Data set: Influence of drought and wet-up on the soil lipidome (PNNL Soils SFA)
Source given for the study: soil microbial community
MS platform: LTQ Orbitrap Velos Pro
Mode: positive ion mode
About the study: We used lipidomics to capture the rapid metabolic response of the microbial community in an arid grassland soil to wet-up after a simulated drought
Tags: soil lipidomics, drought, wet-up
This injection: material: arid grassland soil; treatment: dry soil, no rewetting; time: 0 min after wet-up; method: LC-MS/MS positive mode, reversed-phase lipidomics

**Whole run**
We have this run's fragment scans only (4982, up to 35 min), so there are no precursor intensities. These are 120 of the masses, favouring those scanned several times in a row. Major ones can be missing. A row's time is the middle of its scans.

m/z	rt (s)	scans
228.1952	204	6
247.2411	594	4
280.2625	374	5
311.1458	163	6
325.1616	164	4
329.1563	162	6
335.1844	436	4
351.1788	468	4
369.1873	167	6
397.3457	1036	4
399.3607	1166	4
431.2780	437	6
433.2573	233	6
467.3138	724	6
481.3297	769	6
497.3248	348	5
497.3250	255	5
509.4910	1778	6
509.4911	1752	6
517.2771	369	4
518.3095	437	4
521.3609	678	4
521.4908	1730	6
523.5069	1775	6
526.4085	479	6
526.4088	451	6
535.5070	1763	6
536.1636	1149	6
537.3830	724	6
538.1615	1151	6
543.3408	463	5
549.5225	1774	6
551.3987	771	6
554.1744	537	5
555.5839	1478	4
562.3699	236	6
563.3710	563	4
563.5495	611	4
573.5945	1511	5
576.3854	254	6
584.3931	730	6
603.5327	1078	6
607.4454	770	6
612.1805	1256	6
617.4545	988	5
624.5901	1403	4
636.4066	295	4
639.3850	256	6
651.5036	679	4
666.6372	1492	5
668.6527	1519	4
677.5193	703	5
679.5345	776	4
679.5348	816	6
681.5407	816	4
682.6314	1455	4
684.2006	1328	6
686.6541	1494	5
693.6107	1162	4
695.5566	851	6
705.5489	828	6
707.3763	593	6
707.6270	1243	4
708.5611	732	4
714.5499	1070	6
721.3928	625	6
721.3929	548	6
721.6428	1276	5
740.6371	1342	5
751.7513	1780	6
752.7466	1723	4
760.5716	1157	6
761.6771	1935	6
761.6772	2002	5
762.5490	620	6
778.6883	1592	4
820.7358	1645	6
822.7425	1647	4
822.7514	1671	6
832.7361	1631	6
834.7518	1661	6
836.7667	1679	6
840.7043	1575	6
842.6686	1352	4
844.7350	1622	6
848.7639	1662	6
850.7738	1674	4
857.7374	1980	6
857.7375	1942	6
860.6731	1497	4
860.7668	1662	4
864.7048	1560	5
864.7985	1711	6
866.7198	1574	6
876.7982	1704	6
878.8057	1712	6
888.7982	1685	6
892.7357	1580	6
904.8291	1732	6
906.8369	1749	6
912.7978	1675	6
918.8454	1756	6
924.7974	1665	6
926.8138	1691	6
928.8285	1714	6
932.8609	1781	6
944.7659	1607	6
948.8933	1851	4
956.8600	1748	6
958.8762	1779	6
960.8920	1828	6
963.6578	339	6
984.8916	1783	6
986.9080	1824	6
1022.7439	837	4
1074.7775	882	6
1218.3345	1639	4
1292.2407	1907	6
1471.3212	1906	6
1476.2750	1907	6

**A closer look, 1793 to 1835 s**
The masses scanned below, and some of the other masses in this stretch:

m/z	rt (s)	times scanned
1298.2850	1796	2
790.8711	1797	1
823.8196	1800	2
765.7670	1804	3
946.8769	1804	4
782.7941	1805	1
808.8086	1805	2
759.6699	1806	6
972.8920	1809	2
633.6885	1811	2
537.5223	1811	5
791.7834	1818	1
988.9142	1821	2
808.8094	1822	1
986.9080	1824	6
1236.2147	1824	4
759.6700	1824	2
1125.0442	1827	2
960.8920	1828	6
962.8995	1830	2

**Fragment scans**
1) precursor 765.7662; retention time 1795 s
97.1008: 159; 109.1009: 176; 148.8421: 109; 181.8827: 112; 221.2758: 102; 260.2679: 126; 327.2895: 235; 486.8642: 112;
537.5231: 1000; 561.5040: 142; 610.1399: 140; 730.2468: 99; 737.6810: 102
Assigned product ions: 537.5231 C35H69O3+, 327.2895 C20H39O3+. Best ion formula, uncertain: C50H101O4+. (p = 0.65)

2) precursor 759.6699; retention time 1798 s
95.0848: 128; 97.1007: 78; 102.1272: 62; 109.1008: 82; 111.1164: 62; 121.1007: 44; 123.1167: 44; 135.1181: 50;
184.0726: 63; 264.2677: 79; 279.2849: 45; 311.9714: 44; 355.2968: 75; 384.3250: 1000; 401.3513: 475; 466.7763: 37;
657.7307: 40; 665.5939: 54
Small ions: 111.1164 C8H15+, 109.1008 C8H13+, 102.1272 C6H16N+, 97.1007 C7H13+, 95.0848 C7H11+.

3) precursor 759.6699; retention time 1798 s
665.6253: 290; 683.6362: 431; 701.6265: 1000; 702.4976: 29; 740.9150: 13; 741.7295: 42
Tentative formulas, best first: C46H95O3S2+, score 0.47.

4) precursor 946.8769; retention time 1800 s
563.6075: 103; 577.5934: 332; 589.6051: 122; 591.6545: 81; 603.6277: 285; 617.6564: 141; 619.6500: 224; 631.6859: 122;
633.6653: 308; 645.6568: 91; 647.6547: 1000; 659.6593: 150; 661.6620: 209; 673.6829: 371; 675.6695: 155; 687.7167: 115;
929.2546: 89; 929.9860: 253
Assigned ions: 673.6829 C46H89O2+, 617.6564 C43H85O+. Best ion formula, uncertain: C60H116NO6+.

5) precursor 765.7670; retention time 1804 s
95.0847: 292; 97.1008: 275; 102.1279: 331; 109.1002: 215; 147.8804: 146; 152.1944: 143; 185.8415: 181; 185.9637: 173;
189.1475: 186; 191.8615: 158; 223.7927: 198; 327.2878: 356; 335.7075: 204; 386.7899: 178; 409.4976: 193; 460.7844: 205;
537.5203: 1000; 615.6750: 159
Peaks explained: 537.5203 C35H69O3+, 327.2878 C20H39O3+. Best ion formula, uncertain: C50H101O4+. (p = 0.71)

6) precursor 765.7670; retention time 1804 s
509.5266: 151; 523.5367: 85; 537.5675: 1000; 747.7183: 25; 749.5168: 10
Best ion formula, uncertain: C50H101O4+. This scan alone may not settle the call. Some main peaks are unassigned, so the spectrum may be mixed.

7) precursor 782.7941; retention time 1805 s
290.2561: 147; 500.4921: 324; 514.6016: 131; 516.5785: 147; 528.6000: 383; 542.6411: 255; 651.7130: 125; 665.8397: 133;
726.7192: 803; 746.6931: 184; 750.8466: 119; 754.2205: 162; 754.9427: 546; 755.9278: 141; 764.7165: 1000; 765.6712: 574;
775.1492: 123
Best ion formula, uncertain: C50H104NO4+. Another ion of the same compound would help confirm this.

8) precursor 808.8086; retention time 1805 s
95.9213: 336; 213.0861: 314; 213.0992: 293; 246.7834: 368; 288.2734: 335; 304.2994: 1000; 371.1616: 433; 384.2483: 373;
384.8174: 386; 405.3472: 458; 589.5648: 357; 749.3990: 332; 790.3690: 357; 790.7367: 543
Best ion formula, uncertain: C52H106NO4+. This scan alone may not settle the call.

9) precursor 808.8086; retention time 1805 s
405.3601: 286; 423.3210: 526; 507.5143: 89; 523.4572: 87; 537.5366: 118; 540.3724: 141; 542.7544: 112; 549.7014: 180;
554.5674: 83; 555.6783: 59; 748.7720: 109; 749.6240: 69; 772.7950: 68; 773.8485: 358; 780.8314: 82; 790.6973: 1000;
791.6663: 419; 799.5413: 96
Best ion formula, uncertain: C52H106NO4+. This scan alone may not settle the call.

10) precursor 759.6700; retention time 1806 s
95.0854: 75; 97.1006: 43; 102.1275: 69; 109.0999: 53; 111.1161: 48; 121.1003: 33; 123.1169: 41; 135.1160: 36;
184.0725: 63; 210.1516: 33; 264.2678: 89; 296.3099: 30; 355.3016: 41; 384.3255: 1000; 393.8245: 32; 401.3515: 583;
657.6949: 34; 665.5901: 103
Small ions: 102.1275 C6H16N+, 95.0854 C7H11+. Tentative formulas, best first: C46H87N4O4+, score 0.09.

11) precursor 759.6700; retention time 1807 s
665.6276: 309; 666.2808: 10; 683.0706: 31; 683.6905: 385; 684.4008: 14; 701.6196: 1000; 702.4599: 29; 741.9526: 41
Tentative formulas, best first: C46H87N4O4+, score 0.08.

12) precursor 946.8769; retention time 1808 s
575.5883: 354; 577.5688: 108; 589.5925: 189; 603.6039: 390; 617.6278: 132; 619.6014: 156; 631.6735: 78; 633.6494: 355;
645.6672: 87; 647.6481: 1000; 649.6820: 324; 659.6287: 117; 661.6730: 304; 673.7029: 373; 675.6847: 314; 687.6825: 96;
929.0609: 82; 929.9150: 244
Fragment formulas: 649.6820 C44H89O2+, 619.6014 C41H79O3+, 603.6039 C41H79O2+. Best ion formula, uncertain: C60H116NO6+.

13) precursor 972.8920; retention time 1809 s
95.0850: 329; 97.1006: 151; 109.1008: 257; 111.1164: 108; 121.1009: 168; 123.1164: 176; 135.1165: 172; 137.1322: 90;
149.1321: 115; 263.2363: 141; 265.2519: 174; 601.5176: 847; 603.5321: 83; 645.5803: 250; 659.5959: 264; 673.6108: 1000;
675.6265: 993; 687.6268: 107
Assigned ions: 675.6265 C44H83O4+, 673.6108 C44H81O4+, 601.5176 C39H69O4+, 95.0850 C7H11+. triacylglycerol; TG 59:3; C62H114O6; [M+NH4]+. Sum composition; the individual chains are not resolved.

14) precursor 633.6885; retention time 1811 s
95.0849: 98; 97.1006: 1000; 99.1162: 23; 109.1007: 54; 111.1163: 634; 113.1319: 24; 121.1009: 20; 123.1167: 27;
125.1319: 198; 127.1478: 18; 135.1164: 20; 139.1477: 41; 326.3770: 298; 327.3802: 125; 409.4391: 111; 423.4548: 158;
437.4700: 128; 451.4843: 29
Fragment formulas: 111.1163 C8H15+, 97.1006 C7H13+. Likely formula C44H88O ([M+H]+, ion C44H89O+). (p = 0.86).
Ranked candidates for C44H88O [M+H]+: 0.04 2-dotetracontyloxirane, CCCCCCCCCCCCCCCCCCCCCCCCCCCCCCCCCCCCCCCCCCC1CO1; 0.04 tetratetracontan-22-one, CCCCCCCCCCCCCCCCCCCCCCC(=O)CCCCCCCCCCCCCCCCCCCCC; 0.92 not listed

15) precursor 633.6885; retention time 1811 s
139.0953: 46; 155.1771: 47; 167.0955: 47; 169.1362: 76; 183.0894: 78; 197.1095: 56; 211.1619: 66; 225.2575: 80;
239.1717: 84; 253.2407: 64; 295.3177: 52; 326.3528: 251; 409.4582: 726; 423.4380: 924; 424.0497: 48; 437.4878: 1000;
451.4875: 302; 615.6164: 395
Best ion formula, uncertain: C44H89O+. This scan alone may not settle the call. Some main peaks are unassigned, so the spectrum may be mixed.

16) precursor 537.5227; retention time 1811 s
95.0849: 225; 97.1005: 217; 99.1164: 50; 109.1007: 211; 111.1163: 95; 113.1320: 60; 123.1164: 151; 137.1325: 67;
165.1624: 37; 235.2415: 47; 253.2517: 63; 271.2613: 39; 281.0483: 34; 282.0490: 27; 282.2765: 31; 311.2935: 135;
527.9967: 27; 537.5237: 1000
Tentative formulas, best first: C35H69O3+, score 0.82. If right, neutral C35H68O3, [M+H]+. Under C35H69O3+: peaks explained: 97.1005 C7H13+, 95.0849 C7H11+.

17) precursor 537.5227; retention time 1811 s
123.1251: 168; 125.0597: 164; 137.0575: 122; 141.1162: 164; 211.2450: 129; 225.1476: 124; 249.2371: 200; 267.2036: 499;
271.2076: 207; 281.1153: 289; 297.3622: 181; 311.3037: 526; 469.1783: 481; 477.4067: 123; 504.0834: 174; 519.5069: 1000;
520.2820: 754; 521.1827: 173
Small ions: 125.0597 C7H9O2+.

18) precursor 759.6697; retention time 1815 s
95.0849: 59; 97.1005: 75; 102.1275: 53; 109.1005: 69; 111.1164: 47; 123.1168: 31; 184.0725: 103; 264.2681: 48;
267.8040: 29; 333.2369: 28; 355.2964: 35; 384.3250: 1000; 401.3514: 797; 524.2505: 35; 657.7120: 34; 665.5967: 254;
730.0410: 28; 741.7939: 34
Small ions: 109.1005 C8H13+, 102.1275 C6H16N+, 97.1005 C7H13+, 95.0849 C7H11+.

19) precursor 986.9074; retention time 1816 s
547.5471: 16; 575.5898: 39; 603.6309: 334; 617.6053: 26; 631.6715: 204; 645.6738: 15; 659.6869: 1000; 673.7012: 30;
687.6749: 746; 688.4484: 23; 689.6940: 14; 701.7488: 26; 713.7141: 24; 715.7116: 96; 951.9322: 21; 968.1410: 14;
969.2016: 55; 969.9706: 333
Best ion formula, uncertain: C63H120NO6+.

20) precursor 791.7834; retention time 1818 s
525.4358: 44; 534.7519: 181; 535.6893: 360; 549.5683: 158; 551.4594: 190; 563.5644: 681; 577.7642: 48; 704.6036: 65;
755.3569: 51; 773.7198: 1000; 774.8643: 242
Best ion formula, uncertain: C52H103O4+. Another ion of the same compound would help confirm this.

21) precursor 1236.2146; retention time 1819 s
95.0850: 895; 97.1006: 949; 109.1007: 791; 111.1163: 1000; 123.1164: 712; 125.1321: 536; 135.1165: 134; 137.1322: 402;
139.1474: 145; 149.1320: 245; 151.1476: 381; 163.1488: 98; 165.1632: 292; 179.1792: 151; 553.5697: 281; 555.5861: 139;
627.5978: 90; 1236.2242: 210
Small ions: 123.1164 C9H15+, 111.1163 C8H15+, 109.1007 C8H13+, 97.1006 C7H13+, 95.0850 C7H11+.

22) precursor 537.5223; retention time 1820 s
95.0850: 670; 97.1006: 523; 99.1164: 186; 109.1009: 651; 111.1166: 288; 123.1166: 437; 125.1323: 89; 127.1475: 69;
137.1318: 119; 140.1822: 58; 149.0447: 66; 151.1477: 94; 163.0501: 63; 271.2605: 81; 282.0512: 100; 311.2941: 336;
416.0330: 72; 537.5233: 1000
Tentative formulas, best first: C35H69O3+, score 0.82. If right, neutral C35H68O3, [M+H]+. Under C35H69O3+: assigned product ions: 311.2941 C20H39O2+, 123.1166 C9H15+, 111.1166 C8H15+, 109.1009 C8H13+, 97.1006 C7H13+, 95.0850 C7H11+.

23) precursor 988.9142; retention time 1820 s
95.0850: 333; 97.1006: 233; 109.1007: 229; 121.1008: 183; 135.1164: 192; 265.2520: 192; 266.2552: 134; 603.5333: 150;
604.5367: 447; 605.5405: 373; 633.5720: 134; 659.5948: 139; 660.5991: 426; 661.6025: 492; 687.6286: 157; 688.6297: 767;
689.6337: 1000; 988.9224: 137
Composition C63H120NO6+; not identified further. The selected precursor is its M+2 isotope peak.

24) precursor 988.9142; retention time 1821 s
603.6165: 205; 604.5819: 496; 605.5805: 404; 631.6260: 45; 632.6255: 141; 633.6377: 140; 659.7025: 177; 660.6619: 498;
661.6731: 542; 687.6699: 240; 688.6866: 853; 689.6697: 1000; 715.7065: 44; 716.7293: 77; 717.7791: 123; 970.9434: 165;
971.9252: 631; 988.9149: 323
Best ion formula, uncertain: C63H120NO6+. The selected precursor is its M+2 isotope peak.

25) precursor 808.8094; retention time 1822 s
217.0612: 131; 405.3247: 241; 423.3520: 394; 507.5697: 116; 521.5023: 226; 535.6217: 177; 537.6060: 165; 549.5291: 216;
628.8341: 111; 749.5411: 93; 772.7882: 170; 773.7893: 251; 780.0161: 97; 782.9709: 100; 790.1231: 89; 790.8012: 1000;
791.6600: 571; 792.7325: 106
Precursor loses H2O to 790.8012, 2 H2O to 772.7882. Fragment formulas: 790.8012 C52H104NO3+, 772.7882 C52H102NO2+. Probably Cer 52:0;O3, C52H105NO4, as [M+H]+.

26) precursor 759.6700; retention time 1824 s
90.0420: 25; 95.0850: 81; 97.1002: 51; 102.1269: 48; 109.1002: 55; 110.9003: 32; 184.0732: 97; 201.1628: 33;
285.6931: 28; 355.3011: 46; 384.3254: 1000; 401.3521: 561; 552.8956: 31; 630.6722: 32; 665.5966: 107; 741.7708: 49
Small ions: 109.1002 C8H13+, 97.1002 C7H13+, 95.0850 C7H11+. Tentative formulas, best first: C44H92N2O5P+, score 0.13.

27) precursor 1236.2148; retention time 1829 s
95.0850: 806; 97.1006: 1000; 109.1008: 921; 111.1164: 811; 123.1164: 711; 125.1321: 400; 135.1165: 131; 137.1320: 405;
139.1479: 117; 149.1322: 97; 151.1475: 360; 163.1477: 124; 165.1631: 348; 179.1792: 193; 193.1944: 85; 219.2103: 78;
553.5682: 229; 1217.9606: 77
Small ions: 123.1164 C9H15+, 111.1164 C8H15+, 109.1008 C8H13+, 97.1006 C7H13+, 95.0850 C7H11+.

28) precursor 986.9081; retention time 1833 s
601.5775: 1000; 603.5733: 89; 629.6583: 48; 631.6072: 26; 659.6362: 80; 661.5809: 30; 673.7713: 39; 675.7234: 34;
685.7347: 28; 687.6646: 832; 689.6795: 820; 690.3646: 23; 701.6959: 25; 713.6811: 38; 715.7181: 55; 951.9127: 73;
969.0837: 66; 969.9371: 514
Composition C63H120NO6+; not identified further. This scan alone may not settle the call. (p = 0.90)

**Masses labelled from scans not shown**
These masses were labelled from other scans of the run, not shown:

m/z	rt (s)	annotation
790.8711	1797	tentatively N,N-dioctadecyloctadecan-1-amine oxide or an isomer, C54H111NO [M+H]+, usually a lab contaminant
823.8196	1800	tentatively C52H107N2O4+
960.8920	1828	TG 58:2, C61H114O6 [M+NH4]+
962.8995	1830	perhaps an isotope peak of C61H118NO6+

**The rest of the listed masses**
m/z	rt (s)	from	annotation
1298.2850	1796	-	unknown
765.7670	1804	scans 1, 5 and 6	tentatively C50H101O4+
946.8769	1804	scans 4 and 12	tentatively C60H116NO6+
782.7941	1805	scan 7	tentatively C50H104NO4+
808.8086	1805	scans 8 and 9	tentatively C52H106NO4+
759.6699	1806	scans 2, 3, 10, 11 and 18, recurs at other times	unknown (perhaps background, or a peak's tail)
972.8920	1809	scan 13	TG 59:3, C62H114O6 [M+NH4]+
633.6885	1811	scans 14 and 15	probably C44H88O [M+H]+
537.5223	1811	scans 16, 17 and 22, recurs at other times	unknown (perhaps background, or a peak's tail)
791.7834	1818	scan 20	tentatively C52H103O4+
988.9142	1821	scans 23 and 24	perhaps an isotope peak of C63H120NO6+
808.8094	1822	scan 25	likely Cer 52:0;O3, C52H105NO4 [M+H]+
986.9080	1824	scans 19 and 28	tentatively C63H120NO6+
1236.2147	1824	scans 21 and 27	unknown
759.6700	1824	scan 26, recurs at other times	unknown (perhaps background, or a peak's tail)
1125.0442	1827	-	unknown